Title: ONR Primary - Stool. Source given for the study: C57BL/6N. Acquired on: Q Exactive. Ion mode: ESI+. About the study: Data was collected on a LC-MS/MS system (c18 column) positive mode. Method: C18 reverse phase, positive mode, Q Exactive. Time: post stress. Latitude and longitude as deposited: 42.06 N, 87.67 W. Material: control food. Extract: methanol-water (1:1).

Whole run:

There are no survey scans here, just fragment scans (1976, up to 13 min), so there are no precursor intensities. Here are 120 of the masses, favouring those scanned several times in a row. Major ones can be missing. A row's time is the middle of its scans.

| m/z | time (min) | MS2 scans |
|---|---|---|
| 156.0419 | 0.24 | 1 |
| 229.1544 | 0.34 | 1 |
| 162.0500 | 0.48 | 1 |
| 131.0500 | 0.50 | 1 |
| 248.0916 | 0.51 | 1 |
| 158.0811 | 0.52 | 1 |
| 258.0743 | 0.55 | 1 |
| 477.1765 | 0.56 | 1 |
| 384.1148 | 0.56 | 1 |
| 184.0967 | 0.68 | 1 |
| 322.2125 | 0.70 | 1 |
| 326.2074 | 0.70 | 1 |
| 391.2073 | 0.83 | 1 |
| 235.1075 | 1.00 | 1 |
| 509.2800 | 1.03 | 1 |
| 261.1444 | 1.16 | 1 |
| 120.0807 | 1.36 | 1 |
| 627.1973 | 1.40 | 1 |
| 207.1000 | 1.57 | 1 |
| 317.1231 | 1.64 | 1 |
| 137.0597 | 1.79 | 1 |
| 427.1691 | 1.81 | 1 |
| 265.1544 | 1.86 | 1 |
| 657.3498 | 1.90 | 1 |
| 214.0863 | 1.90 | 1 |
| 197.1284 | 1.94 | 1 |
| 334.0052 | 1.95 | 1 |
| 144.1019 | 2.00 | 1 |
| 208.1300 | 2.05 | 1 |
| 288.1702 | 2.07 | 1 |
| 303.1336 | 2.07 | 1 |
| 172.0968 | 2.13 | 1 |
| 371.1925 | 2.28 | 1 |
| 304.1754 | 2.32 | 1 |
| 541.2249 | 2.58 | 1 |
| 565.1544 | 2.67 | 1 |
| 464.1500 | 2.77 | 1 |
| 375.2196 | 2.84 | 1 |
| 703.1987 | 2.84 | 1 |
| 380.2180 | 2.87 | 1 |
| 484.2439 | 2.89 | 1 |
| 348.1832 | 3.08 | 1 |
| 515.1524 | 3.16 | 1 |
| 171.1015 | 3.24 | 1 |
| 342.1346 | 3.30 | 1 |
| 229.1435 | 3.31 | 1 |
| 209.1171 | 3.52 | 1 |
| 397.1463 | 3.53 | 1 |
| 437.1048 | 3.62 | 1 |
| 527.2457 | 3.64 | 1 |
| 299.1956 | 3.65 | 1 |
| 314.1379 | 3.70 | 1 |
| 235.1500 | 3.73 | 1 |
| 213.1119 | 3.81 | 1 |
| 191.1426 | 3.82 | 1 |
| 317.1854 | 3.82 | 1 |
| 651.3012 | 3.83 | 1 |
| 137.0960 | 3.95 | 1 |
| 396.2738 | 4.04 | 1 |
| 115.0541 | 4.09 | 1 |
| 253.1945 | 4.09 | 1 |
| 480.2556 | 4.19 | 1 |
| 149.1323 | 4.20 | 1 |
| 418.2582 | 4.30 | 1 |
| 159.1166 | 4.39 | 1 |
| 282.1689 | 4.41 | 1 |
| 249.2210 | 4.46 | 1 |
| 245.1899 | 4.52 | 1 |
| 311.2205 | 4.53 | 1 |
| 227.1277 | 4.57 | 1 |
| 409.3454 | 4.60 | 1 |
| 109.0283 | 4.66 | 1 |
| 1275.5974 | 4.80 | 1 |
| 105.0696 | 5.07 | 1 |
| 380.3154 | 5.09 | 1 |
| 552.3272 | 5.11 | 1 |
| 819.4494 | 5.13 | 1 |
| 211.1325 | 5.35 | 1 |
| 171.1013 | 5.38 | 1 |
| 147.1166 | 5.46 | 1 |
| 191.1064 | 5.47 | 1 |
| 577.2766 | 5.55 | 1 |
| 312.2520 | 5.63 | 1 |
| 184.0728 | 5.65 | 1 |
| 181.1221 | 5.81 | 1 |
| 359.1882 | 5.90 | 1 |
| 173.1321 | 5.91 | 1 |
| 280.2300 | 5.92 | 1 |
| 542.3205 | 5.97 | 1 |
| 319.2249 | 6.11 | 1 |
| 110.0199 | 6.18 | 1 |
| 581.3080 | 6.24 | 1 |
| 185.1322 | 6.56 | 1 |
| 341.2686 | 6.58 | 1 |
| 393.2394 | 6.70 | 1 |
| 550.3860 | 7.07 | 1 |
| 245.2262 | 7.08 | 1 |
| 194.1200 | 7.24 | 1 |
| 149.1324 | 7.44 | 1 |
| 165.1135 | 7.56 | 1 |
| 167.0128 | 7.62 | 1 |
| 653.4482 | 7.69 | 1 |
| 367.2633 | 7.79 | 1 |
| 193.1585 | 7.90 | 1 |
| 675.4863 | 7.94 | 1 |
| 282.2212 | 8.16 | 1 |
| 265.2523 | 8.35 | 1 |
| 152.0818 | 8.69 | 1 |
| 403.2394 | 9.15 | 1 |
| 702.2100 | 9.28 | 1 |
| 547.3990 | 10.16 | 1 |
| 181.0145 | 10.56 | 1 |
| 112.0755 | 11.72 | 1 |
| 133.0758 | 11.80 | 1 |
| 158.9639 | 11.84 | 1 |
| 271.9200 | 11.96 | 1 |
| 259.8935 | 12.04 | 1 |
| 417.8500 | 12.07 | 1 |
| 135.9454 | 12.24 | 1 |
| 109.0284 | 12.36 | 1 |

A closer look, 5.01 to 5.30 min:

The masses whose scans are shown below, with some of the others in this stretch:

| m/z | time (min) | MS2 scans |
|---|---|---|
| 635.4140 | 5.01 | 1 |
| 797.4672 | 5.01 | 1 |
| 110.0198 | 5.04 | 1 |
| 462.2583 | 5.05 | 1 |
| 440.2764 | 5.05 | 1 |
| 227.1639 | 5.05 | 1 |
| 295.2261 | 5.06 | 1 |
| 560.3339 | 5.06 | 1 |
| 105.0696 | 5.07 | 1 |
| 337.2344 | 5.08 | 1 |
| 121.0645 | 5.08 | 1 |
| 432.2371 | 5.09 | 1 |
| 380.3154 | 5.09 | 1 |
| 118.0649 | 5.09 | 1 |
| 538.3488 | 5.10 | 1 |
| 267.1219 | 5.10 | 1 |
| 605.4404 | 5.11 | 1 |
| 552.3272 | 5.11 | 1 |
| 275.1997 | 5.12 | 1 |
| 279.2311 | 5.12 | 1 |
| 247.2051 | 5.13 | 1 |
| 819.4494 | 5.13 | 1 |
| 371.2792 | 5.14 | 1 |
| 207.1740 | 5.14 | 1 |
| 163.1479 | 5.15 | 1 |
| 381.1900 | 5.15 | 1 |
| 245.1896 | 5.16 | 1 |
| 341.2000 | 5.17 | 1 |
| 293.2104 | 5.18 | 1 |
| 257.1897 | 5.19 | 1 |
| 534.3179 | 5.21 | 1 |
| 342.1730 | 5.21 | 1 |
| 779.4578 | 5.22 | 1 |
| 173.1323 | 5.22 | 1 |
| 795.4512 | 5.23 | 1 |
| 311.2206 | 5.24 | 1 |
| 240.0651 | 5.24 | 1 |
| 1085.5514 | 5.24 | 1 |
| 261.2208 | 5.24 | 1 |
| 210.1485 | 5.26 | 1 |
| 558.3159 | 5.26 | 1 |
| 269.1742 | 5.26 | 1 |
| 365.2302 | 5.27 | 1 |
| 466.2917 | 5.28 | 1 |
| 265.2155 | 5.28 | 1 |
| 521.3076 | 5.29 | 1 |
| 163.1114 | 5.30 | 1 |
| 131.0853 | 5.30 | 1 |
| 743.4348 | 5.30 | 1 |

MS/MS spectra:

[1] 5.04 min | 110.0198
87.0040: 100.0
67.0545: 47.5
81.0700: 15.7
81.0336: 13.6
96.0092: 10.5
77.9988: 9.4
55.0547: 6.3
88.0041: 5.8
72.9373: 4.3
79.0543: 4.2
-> No confident formula. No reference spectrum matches.

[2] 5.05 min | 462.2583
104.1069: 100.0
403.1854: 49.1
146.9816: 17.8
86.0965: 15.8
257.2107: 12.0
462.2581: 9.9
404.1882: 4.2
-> Likely the lipid LPC 12:0 (C20H42NO7P, [M+Na]+).
Peaks:
  86.0965 C5H12N+
  104.1069 C5H14NO+
  146.9816 C2H5NaO4P+
  257.2107 C15H29O3+
  403.1854 C17H33NaO7P+ (loss of C3H9N)
  462.2581 C20H42NNaO7P+ precursor

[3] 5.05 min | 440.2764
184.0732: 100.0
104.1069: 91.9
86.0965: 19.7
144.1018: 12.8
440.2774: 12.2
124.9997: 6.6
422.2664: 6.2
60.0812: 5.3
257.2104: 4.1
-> Comes out with scan 2, and the two masses fit one molecule, C20H42NO7P, as [M+Na]+ there and [M+H]+ here. Fragments are those of a lysophosphatidylcholine. Mass fits LPC 12:0, C20H42NO7P, as [M+H]+. The spectrum gives chain length, not branching or attachment site.
Peaks:
  60.0812 C3H10N+
  86.0965 C5H12N+
  104.1069 C5H14NO+
  124.9997 C2H6O4P+
  144.1018 C7H14NO2+
  184.0732 C5H15NO4P+
  257.2104 C15H29O3+
  422.2664 C20H41NO6P+ (loss of H2O)
  440.2774 C20H43NO7P+ precursor

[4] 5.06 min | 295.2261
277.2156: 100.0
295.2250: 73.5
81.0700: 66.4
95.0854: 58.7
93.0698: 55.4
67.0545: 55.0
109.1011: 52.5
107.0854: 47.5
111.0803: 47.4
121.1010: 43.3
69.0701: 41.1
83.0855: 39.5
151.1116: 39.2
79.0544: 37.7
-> Composition C18H31O3+; not identified further.
Peaks:
  67.0545 C5H7+
  69.0701 C5H9+
  79.0544 C6H7+
  81.0700 C6H9+
  83.0855 C6H11+
  93.0698 C7H9+
  95.0854 C7H11+
  107.0854 C8H11+
  109.1011 C8H13+
  111.0803 C7H11O+
  121.1010 C9H13+
  151.1116 C10H15O+
  277.2156 C18H29O2+ (loss of H2O)
  295.2250 C18H31O3+ precursor

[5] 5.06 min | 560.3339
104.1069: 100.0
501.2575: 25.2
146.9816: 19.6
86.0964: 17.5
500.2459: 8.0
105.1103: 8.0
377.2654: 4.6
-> Likely the lipid LPC 18:1;O (C26H52NO8P, [M+Na]+).
Peaks:
  86.0964 C5H12N+
  104.1069 C5H14NO+
  146.9816 C2H5NaO4P+
  377.2654 C21H38NaO4+
  501.2575 C23H43NaO8P+ (loss of C3H9N)

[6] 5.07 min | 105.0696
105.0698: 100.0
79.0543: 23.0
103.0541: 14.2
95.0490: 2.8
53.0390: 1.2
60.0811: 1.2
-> Composition C8H9+; not identified further.
Peaks:
  53.0390 C4H5+ (loss of C4H4)
  79.0543 C6H7+ (loss of C2H2)
  105.0698 C8H9+ precursor

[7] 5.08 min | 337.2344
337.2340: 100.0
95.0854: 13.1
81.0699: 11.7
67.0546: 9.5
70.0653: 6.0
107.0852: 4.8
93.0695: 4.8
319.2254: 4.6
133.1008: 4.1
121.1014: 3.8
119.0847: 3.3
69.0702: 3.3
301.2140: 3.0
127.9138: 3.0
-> Neutral losses: 2 H2O to 301.2140. Fragments with one fitting formula: 133.1008 C10H13+, 121.1014 C9H13+, 107.0852 C8H11+, 95.0854 C7H11+, 93.0695 C7H9+, 81.0699 C6H9+, 70.0653 C4H8N+, 69.0702 C5H9+, 67.0546 C5H7+. Possible markers: 70.0653 (proline immonium). No confident formula. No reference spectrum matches.

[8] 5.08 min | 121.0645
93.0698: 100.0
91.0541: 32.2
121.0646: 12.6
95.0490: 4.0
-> Composition C8H9O+; not identified further. Likely class: Benzene and substituted derivatives.
Peaks:
  91.0541 C7H7+ (loss of CH2O)
  93.0698 C7H9+ (loss of CO)
  95.0490 C6H7O+ (loss of C2H2)
  121.0646 C8H9O+ precursor

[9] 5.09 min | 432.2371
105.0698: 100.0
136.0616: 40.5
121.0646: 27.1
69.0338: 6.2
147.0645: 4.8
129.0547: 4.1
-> Ion formula probably C24H34NO6+.
Peaks:
  69.0338 C4H5O+
  105.0698 C8H9+
  121.0646 C8H9O+
  129.0547 C6H9O3+
  147.0645 C6H11O4+

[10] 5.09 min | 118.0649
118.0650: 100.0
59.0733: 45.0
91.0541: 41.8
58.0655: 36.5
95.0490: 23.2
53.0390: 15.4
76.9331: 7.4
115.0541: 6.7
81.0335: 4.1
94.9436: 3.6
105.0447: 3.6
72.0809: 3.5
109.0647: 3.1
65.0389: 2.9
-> Composition C8H8N+; not identified further.

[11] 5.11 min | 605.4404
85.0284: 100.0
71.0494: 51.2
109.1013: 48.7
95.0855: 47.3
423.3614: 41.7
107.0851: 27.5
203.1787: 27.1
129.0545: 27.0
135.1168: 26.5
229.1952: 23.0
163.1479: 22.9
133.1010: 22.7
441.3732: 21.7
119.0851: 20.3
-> Ion C36H61O7+, likely [M+H]+ of C36H60O7; structure open.
Peaks:
  71.0494 C4H7O+
  85.0284 C4H5O2+
  95.0855 C7H11+
  107.0851 C8H11+
  109.1013 C8H13+
  119.0851 C9H11+
  129.0545 C6H9O3+
  133.1010 C10H13+
  135.1168 C10H15+
  163.1479 C12H19+
  203.1787 C15H23+
  229.1952 C17H25+
  423.3614 C30H47O+
  441.3732 C30H49O2+

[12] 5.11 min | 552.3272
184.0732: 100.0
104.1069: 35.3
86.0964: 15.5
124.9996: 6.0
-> A weak lead: LPC 18:2;O2, C26H50NO9P, [M+H]+.
Peaks:
  86.0964 C5H12N+
  104.1069 C5H14NO+
  124.9996 C2H6O4P+
  184.0732 C5H15NO4P+

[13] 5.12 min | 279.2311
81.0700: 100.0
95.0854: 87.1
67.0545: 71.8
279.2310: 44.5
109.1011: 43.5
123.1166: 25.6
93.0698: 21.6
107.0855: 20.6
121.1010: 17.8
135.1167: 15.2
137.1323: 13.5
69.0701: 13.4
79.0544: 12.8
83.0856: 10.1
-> Composition C18H31O2+; not identified further.
Peaks:
  67.0545 C5H7+
  69.0701 C5H9+
  79.0544 C6H7+
  81.0700 C6H9+
  83.0856 C6H11+
  93.0698 C7H9+
  95.0854 C7H11+
  107.0855 C8H11+
  109.1011 C8H13+
  121.1010 C9H13+
  123.1166 C9H15+
  135.1167 C10H15+
  137.1323 C10H17+
  279.2310 C18H31O2+ precursor

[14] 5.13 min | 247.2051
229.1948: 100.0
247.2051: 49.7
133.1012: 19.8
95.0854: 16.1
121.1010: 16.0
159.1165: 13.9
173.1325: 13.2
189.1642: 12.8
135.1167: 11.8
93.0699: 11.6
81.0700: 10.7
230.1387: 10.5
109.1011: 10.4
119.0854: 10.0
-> Composition C17H27O+; not identified further.
Peaks:
  81.0700 C6H9+
  93.0699 C7H9+
  95.0854 C7H11+
  109.1011 C8H13+
  119.0854 C9H11+
  121.1010 C9H13+
  133.1012 C10H13+
  135.1167 C10H15+
  159.1165 C12H15+ (loss of C5H12O)
  173.1325 C13H17+ (loss of C4H10O)
  189.1642 C14H21+ (loss of C3H6O)
  229.1948 C17H25+ (loss of H2O)
  247.2051 C17H27O+ precursor

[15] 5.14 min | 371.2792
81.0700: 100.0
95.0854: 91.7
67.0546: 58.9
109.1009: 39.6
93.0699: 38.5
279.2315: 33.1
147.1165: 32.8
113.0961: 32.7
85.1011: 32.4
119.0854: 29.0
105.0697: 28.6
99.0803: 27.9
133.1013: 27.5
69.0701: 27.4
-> Ion C21H39O5+, likely [M+H]+ of C21H38O5; structure open.
Peaks:
  67.0546 C5H7+
  69.0701 C5H9+
  81.0700 C6H9+
  85.1011 C6H13+
  93.0699 C7H9+
  95.0854 C7H11+
  99.0803 C6H11O+
  105.0697 C8H9+
  109.1009 C8H13+
  113.0961 C7H13O+
  119.0854 C9H11+
  133.1013 C10H13+
  147.1165 C11H15+
  279.2315 C18H31O2+ (loss of C3H8O3)

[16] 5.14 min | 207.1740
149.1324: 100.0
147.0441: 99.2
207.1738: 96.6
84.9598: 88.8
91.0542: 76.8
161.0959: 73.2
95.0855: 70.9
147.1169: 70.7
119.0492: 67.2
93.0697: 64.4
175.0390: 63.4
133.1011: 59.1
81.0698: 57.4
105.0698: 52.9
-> Composition C14H23O+; not identified further.
Peaks:
  81.0698 C6H9+
  91.0542 C7H7+
  93.0697 C7H9+
  95.0855 C7H11+
  105.0698 C8H9+
  133.1011 C10H13+ (loss of C4H10O)
  147.1169 C11H15+ (loss of C3H8O)
  149.1324 C11H17+ (loss of C3H6O)
  207.1738 C14H23O+ precursor

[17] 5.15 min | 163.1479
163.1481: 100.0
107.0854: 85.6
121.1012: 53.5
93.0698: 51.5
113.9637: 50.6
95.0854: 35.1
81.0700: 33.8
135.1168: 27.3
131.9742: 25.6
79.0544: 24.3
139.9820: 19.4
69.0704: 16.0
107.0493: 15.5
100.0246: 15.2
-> Composition C12H19+; not identified further.
Peaks:
  69.0704 C5H9+ (loss of C7H10)
  79.0544 C6H7+ (loss of C6H12)
  81.0700 C6H9+ (loss of C6H10)
  93.0698 C7H9+ (loss of C5H10)
  95.0854 C7H11+ (loss of C5H8)
  107.0854 C8H11+ (loss of C4H8)
  121.1012 C9H13+ (loss of C3H6)
  135.1168 C10H15+ (loss of C2H4)
  163.1481 C12H19+ precursor

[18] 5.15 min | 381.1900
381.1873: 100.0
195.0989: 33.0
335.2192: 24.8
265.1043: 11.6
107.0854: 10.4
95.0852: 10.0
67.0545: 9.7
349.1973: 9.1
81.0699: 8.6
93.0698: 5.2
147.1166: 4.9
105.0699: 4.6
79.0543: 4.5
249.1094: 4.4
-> Fragments with one fitting formula: 147.1166 C11H15+, 107.0854 C8H11+, 105.0699 C8H9+, 95.0852 C7H11+, 93.0698 C7H9+, 81.0699 C6H9+, 79.0543 C6H7+, 67.0545 C5H7+. No confident formula. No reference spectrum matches.

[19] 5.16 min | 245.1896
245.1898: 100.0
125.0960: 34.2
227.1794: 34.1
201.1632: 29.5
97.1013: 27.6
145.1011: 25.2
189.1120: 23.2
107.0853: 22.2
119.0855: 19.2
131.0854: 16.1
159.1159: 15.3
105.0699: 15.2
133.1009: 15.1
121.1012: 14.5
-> Neutral losses: H2O to 227.1794. Fragments with one fitting formula: 145.1011 C11H13+, 133.1009 C10H13+, 131.0854 C10H11+, 125.0960 C8H13O+, 121.1012 C9H13+, 119.0855 C9H11+, 107.0853 C8H11+, 105.0699 C8H9+, 97.1013 C7H13+. No confident formula. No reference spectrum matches.

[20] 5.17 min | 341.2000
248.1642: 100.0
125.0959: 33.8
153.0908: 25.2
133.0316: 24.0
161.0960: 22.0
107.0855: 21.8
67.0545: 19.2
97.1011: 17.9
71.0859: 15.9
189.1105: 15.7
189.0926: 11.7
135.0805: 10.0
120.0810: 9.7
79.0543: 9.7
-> Fragments with one fitting formula: 135.0805 C9H11O+, 125.0959 C8H13O+, 120.0810 C8H10N+, 107.0855 C8H11+, 97.1011 C7H13+, 79.0543 C6H7+, 71.0859 C5H11+, 67.0545 C5H7+. Ranked ion formulas (unconfirmed): C16H29N4O2S+ 0.38. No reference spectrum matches.

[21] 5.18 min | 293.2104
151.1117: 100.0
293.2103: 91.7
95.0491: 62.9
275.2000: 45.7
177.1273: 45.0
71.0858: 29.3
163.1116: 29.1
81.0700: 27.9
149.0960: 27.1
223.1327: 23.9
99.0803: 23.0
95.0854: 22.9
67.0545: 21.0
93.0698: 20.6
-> Composition C18H29O3+; not identified further.
Peaks:
  67.0545 C5H7+
  71.0858 C5H11+
  81.0700 C6H9+
  93.0698 C7H9+
  95.0491 C6H7O+
  95.0854 C7H11+
  99.0803 C6H11O+
  149.0960 C10H13O+
  151.1117 C10H15O+
  163.1116 C11H15O+
  177.1273 C12H17O+
  223.1327 C13H19O3+ (loss of C5H10)
  275.2000 C18H27O2+ (loss of H2O)
  293.2103 C18H29O3+ precursor

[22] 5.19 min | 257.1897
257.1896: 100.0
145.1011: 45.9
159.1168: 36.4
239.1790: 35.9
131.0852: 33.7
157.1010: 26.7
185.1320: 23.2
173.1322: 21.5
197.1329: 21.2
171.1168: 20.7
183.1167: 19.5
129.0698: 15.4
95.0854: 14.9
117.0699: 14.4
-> Composition C18H25O+; not identified further.
Peaks:
  95.0854 C7H11+
  117.0699 C9H9+
  129.0698 C10H9+
  131.0852 C10H11+
  145.1011 C11H13+
  157.1010 C12H13+
  159.1168 C12H15+ (loss of C6H10O)
  171.1168 C13H15+ (loss of C5H10O)
  173.1322 C13H17+ (loss of C5H8O)
  183.1167 C14H15+ (loss of C4H10O)
  185.1320 C14H17+ (loss of C4H8O)
  197.1329 C15H17+ (loss of C3H8O)
  239.1790 C18H23+ (loss of H2O)
  257.1896 C18H25O+ precursor

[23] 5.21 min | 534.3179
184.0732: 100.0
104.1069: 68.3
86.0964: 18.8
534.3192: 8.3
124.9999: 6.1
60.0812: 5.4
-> Likely the lipid PC 18:2 (C26H48NO8P, [M+H]+).
Peaks:
  60.0812 C3H10N+
  86.0964 C5H12N+
  104.1069 C5H14NO+
  124.9999 C2H6O4P+
  184.0732 C5H15NO4P+
  534.3192 C26H49NO8P+ precursor

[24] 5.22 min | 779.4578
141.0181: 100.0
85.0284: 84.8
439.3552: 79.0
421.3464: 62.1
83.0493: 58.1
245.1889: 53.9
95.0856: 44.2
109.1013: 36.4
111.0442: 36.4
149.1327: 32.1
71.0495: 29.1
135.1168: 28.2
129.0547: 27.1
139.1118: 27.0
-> Ion C42H67O13+, likely [M+H]+ of C42H66O13; structure open.
Peaks:
  71.0495 C4H7O+
  83.0493 C5H7O+
  85.0284 C4H5O2+
  95.0856 C7H11+
  109.1013 C8H13+
  111.0442 C6H7O2+
  129.0547 C6H9O3+
  135.1168 C10H15+
  139.1118 C9H15O+
  141.0181 C6H5O4+
  149.1327 C11H17+
  245.1889 C17H25O+
  421.3464 C30H45O+
  439.3552 C30H47O2+

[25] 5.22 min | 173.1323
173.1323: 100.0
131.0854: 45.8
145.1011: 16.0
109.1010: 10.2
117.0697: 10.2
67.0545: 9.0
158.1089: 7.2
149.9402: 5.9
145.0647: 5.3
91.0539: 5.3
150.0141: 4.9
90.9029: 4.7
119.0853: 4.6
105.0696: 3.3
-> Composition C13H17+; not identified further.
Peaks:
  67.0545 C5H7+
  91.0539 C7H7+ (loss of C6H10)
  105.0696 C8H9+ (loss of C5H8)
  109.1010 C8H13+ (loss of C5H4)
  117.0697 C9H9+ (loss of C4H8)
  119.0853 C9H11+ (loss of C4H6)
  131.0854 C10H11+ (loss of C3H6)
  145.1011 C11H13+ (loss of C2H4)
  158.1089 C12H14+•
  173.1323 C13H17+ precursor

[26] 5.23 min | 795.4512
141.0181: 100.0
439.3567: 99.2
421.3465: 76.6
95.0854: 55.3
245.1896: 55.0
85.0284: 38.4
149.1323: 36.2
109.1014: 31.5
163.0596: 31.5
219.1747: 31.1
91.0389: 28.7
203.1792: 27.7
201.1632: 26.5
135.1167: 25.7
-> Ion C42H67O14+, likely [M+H]+ of C42H66O14; structure open. Likely class: Prenol lipids.
Peaks:
  85.0284 C4H5O2+
  91.0389 C3H7O3+
  95.0854 C7H11+
  109.1014 C8H13+
  135.1167 C10H15+
  141.0181 C6H5O4+
  149.1323 C11H17+
  163.0596 C6H11O5+
  201.1632 C15H21+
  203.1792 C15H23+
  219.1747 C15H23O+
  245.1896 C17H25O+
  421.3465 C30H45O+
  439.3567 C30H47O2+
Structure candidates for C42H66O14 [M+H]+, most likely first:
  CC1(C)CC(=O)C2(C)CCC3(C)C(=CCC4C5(C)CCC(OC6OC(C(=O)O)C(O)C(O)C6OC6OC(CO)C(O)C(O)C6O)C(C)(CO)C5CCC43C)C2C1 (14%)
  not listed (86%)

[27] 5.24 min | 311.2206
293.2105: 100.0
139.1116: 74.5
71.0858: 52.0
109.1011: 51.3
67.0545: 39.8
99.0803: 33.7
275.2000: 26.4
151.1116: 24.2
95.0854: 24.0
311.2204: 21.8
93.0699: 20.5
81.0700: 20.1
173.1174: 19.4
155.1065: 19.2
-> Composition C18H31O4+; not identified further.
Peaks:
  67.0545 C5H7+
  71.0858 C5H11+
  81.0700 C6H9+
  93.0699 C7H9+
  95.0854 C7H11+
  99.0803 C6H11O+
  109.1011 C8H13+
  139.1116 C9H15O+
  151.1116 C10H15O+
  155.1065 C9H15O2+
  173.1174 C9H17O3+
  275.2000 C18H27O2+ (loss of 2 H2O)
  293.2105 C18H29O3+ (loss of H2O)
  311.2204 C18H31O4+ precursor

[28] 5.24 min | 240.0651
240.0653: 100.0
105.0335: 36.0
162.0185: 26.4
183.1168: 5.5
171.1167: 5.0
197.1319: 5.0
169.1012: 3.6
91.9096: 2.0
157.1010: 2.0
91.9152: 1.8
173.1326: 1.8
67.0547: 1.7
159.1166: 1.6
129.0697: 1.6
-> Ion formula probably C14H10NO3+.
Peaks:
  105.0335 C7H5O+
  240.0653 C14H10NO3+ precursor
Structure candidates for C14H9NO3 [M+H]+, most likely first:
  6-Benzoyl-2(3H)-benzoxazolone, O=C(c1ccccc1)c1ccc2nc(O)oc2c1 (14%)
  not listed (86%)

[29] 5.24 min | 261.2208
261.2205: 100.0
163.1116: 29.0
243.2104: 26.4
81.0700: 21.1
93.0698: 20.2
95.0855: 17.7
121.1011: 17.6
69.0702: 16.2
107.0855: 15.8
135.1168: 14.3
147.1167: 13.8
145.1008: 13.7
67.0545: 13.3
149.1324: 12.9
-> Composition C18H29O+; not identified further.
Peaks:
  67.0545 C5H7+
  69.0702 C5H9+
  81.0700 C6H9+
  93.0698 C7H9+
  95.0855 C7H11+
  107.0855 C8H11+
  121.1011 C9H13+
  135.1168 C10H15+
  145.1008 C11H13+
  147.1167 C11H15+
  149.1324 C11H17+
  163.1116 C11H15O+ (loss of C7H14)
  243.2104 C18H27+ (loss of H2O)
  261.2205 C18H29O+ precursor

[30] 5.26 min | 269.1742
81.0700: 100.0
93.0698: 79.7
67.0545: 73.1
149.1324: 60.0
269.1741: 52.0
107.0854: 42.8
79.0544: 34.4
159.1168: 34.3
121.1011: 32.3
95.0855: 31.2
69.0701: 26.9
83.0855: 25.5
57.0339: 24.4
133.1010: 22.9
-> Composition C15H25O4+; not identified further.
Peaks:
  57.0339 C3H5O+
  67.0545 C5H7+
  69.0701 C5H9+
  79.0544 C6H7+
  81.0700 C6H9+
  83.0855 C6H11+
  93.0698 C7H9+
  95.0855 C7H11+
  107.0854 C8H11+
  121.1011 C9H13+
  133.1010 C10H13+
  149.1324 C11H17+
  159.1168 C12H15+
  269.1741 C15H25O4+ precursor

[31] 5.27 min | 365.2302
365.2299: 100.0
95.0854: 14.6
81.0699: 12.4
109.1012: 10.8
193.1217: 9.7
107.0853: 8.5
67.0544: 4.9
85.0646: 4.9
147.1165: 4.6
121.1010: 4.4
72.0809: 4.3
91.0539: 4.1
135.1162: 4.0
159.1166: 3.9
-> Ion formula probably C21H33O5+. A better scan would help confirm this.
Peaks:
  67.0544 C5H7+
  81.0699 C6H9+
  85.0646 C5H9O+
  91.0539 C7H7+
  95.0854 C7H11+
  107.0853 C8H11+
  109.1012 C8H13+
  121.1010 C9H13+
  135.1162 C10H15+
  147.1165 C11H15+
  159.1166 C12H15+
  193.1217 C12H17O2+
  365.2299 C21H33O5+ precursor

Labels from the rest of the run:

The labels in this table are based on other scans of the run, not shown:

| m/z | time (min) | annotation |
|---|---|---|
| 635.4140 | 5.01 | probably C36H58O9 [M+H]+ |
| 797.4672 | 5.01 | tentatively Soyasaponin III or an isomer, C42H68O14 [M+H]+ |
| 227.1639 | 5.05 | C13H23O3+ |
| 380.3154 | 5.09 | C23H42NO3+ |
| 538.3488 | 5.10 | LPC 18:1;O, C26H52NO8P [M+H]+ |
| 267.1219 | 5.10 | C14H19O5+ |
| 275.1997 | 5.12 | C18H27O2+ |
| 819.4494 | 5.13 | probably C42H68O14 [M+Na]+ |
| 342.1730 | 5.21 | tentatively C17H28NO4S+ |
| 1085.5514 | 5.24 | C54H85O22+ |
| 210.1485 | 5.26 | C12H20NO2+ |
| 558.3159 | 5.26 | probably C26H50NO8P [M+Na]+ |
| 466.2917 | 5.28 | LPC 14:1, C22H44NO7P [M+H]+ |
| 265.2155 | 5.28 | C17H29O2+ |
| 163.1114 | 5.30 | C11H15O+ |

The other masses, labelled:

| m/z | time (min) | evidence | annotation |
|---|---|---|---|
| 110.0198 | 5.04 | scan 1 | unassigned |
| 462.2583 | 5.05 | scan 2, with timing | probably [M+Na]+ of the molecule that gives 440.2764 (LPC 12:0) |
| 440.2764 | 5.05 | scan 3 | LPC 12:0, C20H42NO7P [M+H]+ |
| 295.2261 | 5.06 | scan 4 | C18H31O3+ |
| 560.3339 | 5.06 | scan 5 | likely LPC 18:1;O, C26H52NO8P [M+Na]+ |
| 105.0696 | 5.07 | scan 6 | C8H9+ |
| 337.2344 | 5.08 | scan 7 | unassigned |
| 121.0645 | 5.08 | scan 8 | C8H9O+ |
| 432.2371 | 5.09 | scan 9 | tentatively C24H34NO6+ |
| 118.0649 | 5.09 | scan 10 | probably C8H8N+ |
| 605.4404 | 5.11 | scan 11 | probably C36H60O7 [M+H]+ |
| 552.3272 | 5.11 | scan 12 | tentatively LPC 18:2;O2, C26H50NO9P [M+H]+ |
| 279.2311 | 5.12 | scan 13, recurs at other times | C18H31O2+ (perhaps background, or a peak's tail) |
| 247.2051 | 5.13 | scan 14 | C17H27O+ |
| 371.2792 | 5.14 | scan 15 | probably C21H38O5 [M+H]+ |
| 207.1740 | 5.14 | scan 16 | C14H23O+ |
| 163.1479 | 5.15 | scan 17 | C12H19+ |
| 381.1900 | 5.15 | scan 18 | unassigned |
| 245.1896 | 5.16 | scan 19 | unassigned |
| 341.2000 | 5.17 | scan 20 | unassigned |
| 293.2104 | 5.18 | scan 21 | C18H29O3+ |
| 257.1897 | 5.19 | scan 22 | C18H25O+ |
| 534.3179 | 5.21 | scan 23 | likely PC 18:2, C26H48NO8P [M+H]+ |
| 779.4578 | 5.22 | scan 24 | probably C42H66O13 [M+H]+ |
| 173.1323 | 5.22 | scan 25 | C13H17+ |
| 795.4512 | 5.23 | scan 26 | probably C42H66O14 [M+H]+ |
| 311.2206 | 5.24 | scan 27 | C18H31O4+ |
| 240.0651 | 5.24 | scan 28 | tentatively C14H10NO3+ |
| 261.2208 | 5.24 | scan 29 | C18H29O+ |
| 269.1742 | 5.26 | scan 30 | C15H25O4+ |
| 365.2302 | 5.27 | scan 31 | tentatively C21H33O5+ |
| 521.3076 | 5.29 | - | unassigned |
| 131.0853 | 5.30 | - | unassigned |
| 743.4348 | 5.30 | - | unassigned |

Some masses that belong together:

- At 5.05 min, 2 masses probably come from one molecule, LPC 12:0 (C20H42NO7P): 440.2764 [M+H]+ and 462.2583 [M+Na]+.